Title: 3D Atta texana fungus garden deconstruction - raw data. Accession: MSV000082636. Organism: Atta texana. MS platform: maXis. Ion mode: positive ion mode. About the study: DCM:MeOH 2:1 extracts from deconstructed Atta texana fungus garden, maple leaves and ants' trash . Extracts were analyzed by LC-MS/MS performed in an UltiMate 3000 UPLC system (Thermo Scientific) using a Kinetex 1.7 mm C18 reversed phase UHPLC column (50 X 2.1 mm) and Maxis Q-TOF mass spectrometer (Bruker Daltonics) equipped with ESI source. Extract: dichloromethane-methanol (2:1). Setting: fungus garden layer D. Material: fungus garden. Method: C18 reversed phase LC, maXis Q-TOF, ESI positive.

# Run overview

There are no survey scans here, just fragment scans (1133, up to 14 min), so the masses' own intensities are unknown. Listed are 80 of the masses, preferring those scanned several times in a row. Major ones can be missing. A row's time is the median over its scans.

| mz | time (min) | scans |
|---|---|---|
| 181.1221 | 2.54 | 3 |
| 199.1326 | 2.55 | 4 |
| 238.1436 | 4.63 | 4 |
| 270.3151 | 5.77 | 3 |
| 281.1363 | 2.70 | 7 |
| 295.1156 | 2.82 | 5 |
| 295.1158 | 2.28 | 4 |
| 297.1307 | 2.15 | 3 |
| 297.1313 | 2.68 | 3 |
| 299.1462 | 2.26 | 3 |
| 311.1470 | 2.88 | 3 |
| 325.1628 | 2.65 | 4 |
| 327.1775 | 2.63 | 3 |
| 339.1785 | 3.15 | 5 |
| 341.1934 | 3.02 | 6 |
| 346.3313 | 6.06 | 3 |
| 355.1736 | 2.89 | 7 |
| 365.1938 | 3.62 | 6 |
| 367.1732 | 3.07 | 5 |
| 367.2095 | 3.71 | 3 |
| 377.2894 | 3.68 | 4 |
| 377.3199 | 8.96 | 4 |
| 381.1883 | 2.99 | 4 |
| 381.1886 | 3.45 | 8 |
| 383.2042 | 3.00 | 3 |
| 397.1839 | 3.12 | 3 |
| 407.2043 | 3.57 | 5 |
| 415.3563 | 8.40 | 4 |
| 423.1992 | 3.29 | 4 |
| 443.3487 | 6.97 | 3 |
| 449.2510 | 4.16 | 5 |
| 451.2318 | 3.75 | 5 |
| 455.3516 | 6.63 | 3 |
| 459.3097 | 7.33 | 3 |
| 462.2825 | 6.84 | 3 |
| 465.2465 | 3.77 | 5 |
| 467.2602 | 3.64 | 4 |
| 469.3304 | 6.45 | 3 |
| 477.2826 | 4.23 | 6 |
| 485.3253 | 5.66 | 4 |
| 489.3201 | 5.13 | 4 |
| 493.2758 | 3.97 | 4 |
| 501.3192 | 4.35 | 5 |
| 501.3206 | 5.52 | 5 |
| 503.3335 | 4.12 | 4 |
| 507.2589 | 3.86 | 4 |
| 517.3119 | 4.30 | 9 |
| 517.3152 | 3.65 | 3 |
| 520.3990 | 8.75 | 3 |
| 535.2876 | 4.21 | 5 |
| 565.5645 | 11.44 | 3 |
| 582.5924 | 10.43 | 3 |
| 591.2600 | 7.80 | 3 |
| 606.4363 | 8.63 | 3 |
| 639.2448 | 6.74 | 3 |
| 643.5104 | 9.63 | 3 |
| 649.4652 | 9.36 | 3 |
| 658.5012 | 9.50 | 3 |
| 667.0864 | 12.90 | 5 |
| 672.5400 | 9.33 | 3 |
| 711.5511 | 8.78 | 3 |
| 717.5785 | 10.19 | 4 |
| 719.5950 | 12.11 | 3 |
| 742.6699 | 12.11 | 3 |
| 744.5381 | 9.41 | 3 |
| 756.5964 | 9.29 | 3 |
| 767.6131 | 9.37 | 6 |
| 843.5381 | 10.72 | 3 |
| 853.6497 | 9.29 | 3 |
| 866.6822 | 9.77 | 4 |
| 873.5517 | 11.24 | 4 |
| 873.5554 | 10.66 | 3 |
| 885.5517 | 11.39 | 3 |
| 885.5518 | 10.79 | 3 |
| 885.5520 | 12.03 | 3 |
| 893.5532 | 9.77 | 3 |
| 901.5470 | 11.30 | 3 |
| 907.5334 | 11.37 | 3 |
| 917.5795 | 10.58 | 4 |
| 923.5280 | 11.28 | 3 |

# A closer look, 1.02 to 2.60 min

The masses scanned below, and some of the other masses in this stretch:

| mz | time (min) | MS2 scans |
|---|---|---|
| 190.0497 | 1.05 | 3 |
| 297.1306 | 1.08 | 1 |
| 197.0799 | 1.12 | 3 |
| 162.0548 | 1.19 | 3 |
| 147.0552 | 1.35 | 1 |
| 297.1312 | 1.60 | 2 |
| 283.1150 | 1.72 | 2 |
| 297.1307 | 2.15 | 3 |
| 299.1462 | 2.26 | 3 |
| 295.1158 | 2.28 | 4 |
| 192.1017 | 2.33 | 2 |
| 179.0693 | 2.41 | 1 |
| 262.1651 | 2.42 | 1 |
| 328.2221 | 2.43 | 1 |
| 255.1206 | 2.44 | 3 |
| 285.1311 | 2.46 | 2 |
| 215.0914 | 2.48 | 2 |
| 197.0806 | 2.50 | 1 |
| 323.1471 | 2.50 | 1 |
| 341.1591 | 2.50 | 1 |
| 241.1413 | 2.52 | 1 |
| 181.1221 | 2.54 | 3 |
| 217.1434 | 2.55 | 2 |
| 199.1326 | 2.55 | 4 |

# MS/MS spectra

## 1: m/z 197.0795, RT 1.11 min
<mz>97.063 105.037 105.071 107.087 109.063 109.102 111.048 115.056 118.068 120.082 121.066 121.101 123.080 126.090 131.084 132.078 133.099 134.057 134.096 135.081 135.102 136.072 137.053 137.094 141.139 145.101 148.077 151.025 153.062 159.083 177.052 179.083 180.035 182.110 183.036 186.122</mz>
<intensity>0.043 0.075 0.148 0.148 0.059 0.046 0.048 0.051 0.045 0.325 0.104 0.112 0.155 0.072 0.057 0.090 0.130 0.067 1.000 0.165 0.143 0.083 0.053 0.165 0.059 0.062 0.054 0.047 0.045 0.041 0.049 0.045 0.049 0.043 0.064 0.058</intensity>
Mass differences fit C2H2O3 to 123.080. By mass alone: 135.081 C9H11O+, 134.096 C9H12N+.

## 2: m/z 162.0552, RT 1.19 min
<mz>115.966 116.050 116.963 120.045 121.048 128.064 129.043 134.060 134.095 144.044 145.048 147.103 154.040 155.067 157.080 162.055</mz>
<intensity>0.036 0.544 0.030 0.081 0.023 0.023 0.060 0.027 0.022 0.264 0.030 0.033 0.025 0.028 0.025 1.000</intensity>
Likely formula C9H7NO2 ([M+H]+, ion C9H8NO2+). A better scan would help confirm this. Confidence 0.92.
Peak assignments: m/z 162.055 precursor; m/z 144.044 C9H6NO+ (loss of H2O); m/z 134.060 C8H8NO+ (loss of CO); m/z 120.045 C7H6NO+ (loss of C2H2O); m/z 116.050 C8H6N+ (loss of CH2O2)
Structure candidates for C9H7NO2 [M+H]+, most likely first: 0.23 2,4-Quinolinediol, Oc1cc(O)c2ccccc2n1; 0.04 3-(hydroxymethyl)indol-2-one, O=C1N=c2ccccc2=C1CO; 0.73 not listed

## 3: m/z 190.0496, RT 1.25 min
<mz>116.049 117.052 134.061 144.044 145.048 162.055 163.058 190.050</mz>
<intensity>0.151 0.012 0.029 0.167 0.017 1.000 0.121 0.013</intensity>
[M+H]+ of C10H7NO3, probably Kynurenic acid, O=C(O)c1cc(=O)c2ccccc2[nH]1. Confidence 0.80. Likely class: Quinolines and derivatives.
Peak assignments: m/z 190.050 precursor; m/z 162.055 C9H8NO2+ (loss of CO); m/z 144.044 C9H6NO+ (loss of CH2O2); m/z 116.049 C8H6N+ (loss of C2H2O3)
Structure candidates for C10H7NO3 [M+H]+, most likely first: 0.80 Kynurenic acid, O=C(O)c1cc(=O)c2ccccc2[nH]1; 0.05 8-hydroxy-2-quinolinecarboxylic acid, O=C(O)c1ccc2cccc(O)c2n1; 0.15 not listed

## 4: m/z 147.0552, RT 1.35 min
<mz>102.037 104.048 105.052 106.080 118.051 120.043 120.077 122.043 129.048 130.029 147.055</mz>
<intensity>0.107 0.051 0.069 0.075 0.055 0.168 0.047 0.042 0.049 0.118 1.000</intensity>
Ion formula C8H7N2O+; adduct and structure open. A better scan would help confirm this.

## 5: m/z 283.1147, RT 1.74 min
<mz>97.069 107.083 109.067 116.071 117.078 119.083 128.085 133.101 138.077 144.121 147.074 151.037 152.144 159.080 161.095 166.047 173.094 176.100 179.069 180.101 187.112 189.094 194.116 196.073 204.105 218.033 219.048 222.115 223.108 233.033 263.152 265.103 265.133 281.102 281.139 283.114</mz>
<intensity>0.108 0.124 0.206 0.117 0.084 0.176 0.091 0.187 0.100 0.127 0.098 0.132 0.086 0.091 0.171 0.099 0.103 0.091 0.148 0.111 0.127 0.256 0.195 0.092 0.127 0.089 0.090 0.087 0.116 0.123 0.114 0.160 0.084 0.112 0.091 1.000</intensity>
Tentative composition C12H20NaO6+.

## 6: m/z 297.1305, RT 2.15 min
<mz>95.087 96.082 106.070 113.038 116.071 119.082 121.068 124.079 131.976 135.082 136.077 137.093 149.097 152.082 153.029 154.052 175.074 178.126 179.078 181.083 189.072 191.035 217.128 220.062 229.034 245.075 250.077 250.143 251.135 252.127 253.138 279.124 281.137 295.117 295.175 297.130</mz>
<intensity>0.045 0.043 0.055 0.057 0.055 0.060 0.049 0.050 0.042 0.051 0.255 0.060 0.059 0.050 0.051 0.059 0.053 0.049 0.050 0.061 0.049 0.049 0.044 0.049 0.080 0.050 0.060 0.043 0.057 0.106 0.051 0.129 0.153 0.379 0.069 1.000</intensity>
Tentative composition C13H22NaO6+.

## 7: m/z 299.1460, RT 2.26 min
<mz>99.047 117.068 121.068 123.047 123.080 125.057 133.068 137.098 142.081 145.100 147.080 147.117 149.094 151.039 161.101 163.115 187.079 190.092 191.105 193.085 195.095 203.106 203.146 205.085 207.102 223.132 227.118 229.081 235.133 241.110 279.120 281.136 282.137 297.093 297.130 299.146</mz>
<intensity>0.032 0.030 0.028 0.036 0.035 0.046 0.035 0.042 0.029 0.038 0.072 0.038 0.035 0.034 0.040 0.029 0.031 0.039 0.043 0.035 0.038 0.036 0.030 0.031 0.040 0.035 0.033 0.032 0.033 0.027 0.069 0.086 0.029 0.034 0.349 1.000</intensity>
Tentative composition C13H24NaO6+.

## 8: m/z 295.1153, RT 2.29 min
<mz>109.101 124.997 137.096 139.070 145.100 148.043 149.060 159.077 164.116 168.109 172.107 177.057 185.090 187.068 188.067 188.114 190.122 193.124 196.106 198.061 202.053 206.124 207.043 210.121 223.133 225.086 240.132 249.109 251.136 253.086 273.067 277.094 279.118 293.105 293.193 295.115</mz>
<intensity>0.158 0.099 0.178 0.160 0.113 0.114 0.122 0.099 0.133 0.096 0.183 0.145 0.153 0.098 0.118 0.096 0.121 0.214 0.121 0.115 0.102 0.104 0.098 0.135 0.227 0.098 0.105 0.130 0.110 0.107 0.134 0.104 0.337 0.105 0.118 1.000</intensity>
Tentative composition C13H20NaO6+. A better scan would help confirm this.

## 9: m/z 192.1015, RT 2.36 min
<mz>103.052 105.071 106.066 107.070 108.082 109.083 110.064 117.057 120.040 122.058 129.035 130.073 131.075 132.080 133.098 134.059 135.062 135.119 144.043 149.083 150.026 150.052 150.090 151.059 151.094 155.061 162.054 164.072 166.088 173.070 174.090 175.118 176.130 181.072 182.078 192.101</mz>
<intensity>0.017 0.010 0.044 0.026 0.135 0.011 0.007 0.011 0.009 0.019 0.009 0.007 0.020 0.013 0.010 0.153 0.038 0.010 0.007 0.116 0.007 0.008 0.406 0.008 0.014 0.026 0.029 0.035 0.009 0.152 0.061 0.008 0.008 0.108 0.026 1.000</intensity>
Ion formula C11H14NO2+; adduct and structure open. A better scan would help confirm this. Confidence 0.98.
Peak assignments: m/z 192.101 precursor; m/z 162.054 C9H8NO2+ (loss of C2H6); m/z 150.090 C9H12NO+ (loss of C2H2O); m/z 149.083 C9H11NO+•; m/z 134.059 C8H8NO+ (loss of C3H6O); m/z 106.066 C7H8N+ (loss of C4H6O2)

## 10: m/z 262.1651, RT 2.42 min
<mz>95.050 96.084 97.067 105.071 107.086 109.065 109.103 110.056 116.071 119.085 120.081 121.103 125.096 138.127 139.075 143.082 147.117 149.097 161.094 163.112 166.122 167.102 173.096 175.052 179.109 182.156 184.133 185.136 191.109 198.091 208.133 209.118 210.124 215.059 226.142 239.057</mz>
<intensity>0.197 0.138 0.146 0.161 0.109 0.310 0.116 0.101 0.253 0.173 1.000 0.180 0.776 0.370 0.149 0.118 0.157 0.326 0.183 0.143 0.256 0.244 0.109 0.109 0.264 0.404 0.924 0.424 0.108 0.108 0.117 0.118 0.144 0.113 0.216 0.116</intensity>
Tentative composition C12H24NO5+. Confidence 0.60.
Peak assignments: m/z 210.124 C12H18O3+•; m/z 208.133 C12H18NO2+ (loss of 3 H2O); m/z 184.133 C10H18NO2+ (loss of C2H6O3); m/z 173.096 C12H13O+; m/z 166.122 C10H16NO+; m/z 163.112 C11H15O+; m/z 147.117 C11H15+; m/z 139.075 C8H11O2+; m/z 125.096 C8H13O+; m/z 119.085 C9H11+; m/z 109.065 C7H9O+; m/z 107.086 C8H11+

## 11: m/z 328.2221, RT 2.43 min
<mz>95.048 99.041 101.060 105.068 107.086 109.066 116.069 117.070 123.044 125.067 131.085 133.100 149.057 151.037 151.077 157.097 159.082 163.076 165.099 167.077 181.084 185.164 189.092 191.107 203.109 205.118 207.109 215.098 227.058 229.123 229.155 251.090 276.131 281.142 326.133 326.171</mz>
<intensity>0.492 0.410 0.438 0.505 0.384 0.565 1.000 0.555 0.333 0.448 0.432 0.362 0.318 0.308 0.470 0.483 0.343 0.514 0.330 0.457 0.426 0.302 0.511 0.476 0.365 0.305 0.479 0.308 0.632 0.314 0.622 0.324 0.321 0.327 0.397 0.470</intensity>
Ion formula C16H30N3O4+; adduct and structure open. A better scan would help confirm this.

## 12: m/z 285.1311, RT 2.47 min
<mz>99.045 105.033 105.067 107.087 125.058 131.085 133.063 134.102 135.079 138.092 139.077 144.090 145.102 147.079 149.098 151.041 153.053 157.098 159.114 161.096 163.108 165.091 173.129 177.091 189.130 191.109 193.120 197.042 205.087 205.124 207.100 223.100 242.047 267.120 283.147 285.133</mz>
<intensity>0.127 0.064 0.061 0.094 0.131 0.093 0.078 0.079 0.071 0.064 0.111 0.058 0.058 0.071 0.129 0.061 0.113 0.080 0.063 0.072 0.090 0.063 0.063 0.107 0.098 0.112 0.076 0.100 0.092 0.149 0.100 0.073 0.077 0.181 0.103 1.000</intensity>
Tentative composition C14H21O6+. A better scan would help confirm this.

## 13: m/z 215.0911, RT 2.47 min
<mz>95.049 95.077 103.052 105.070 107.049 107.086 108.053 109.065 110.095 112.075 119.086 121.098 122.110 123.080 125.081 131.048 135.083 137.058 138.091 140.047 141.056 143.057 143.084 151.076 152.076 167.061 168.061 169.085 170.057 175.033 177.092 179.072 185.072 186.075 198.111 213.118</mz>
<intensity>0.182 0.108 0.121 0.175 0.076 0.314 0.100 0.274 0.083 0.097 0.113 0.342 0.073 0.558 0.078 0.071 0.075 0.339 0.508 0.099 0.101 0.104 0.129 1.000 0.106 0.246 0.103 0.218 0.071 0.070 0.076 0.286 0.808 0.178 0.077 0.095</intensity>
Tentative composition C10H15O5+. A better scan would help confirm this.

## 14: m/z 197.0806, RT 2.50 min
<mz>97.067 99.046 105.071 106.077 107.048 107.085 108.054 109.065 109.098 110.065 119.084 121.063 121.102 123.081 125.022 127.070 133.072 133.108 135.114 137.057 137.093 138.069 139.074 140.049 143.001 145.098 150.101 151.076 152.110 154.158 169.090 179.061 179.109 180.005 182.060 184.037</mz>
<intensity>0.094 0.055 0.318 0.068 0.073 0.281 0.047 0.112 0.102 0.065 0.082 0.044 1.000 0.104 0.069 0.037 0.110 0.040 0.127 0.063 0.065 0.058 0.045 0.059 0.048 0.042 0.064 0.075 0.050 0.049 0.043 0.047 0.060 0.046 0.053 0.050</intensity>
[M+H]+ of C10H12O4; best candidate, uncertain: Cantharidin, CC12C(=O)OC(=O)C1(C)C1CCC2O1. A better scan would help confirm this. Confidence 0.53.
Peak assignments: m/z 151.076 C9H11O2+ (loss of CH2O2); m/z 139.074 C8H11O2+ (loss of C2H2O2); m/z 125.022 C6H5O3+ (loss of C4H8O); m/z 123.081 C8H11O+ (loss of C2H2O3); m/z 109.065 C7H9O+ (loss of C3H4O3); m/z 107.085 C8H11+ (loss of C2H2O4); m/z 107.048 C7H7O+ (loss of C3H6O3); m/z 105.071 C8H9+ (loss of C2H4O4)
Structure candidates for C10H12O4 [M+H]+, most likely first: 0.53 Cantharidin, CC12C(=O)OC(=O)C1(C)C1CCC2O1; 0.03 Jatamanin b, C=C1C2OC(=O)C3C1CC(O)C3(C)O2; 0.44 not listed

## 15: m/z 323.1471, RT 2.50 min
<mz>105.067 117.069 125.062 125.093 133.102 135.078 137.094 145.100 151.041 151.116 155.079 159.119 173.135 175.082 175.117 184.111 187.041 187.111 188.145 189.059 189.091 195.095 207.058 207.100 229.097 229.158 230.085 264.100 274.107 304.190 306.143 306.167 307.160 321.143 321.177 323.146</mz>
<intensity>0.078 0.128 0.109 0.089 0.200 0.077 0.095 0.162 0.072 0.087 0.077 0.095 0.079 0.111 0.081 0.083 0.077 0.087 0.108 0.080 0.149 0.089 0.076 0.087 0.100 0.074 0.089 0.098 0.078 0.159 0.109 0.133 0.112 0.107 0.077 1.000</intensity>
Tentative composition C15H24NaO6+. A better scan would help confirm this.

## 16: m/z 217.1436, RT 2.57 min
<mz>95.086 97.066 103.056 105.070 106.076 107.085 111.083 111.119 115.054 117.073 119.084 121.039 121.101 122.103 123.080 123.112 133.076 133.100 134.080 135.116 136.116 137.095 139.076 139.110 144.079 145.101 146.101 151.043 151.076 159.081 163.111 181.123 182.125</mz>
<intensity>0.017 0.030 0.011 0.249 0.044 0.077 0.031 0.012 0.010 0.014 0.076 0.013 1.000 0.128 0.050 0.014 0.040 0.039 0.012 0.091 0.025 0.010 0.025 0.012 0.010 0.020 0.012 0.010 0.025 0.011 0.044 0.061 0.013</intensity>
Likely formula C11H20O4 ([M+H]+, ion C11H21O4+). Confidence 0.97.
Peak assignments: m/z 181.123 C11H17O2+ (loss of 2 H2O); m/z 163.111 C11H15O+ (loss of 3 H2O); m/z 135.116 C10H15+; m/z 123.080 C8H11O+; m/z 107.085 C8H11+; m/z 105.070 C8H9+

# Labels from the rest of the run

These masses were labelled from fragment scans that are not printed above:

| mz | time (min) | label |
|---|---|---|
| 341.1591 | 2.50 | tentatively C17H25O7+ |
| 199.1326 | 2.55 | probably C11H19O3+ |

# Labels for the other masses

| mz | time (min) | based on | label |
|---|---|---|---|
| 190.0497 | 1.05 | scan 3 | likely Kynurenic acid, C10H7NO3 [M+H]+ |
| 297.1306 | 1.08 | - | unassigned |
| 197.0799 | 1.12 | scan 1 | unassigned |
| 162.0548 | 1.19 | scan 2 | probably C9H7NO2 [M+H]+ |
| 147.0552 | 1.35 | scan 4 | probably C8H7N2O+ |
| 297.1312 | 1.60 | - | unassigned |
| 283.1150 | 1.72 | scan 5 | tentatively C12H20NaO6+ |
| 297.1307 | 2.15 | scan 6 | tentatively C13H22NaO6+ |
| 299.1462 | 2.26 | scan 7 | tentatively C13H24NaO6+ |
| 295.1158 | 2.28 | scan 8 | tentatively C13H20NaO6+ |
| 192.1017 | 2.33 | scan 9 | probably C11H14NO2+ |
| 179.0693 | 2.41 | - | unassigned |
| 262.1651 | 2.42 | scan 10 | tentatively C12H24NO5+ |
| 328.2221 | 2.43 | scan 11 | probably C16H30N3O4+ |
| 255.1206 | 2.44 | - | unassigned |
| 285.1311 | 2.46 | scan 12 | tentatively C14H21O6+ |
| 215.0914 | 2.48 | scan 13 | tentatively C10H15O5+ |
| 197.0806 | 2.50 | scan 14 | tentatively Cantharidin, C10H12O4 [M+H]+ |
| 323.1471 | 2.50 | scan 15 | tentatively C15H24NaO6+ |
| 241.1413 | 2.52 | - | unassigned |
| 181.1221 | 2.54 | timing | probably [M+H-2H2O]+ of the molecule that gives 217.1434 (C11H20O4) |
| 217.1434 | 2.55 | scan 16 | probably C11H20O4 [M+H]+ |

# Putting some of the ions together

- At 2.55 min, 2 masses probably come from one molecule, C11H20O4: 217.1434 [M+H]+ and 181.1221 [M+H-2H2O]+.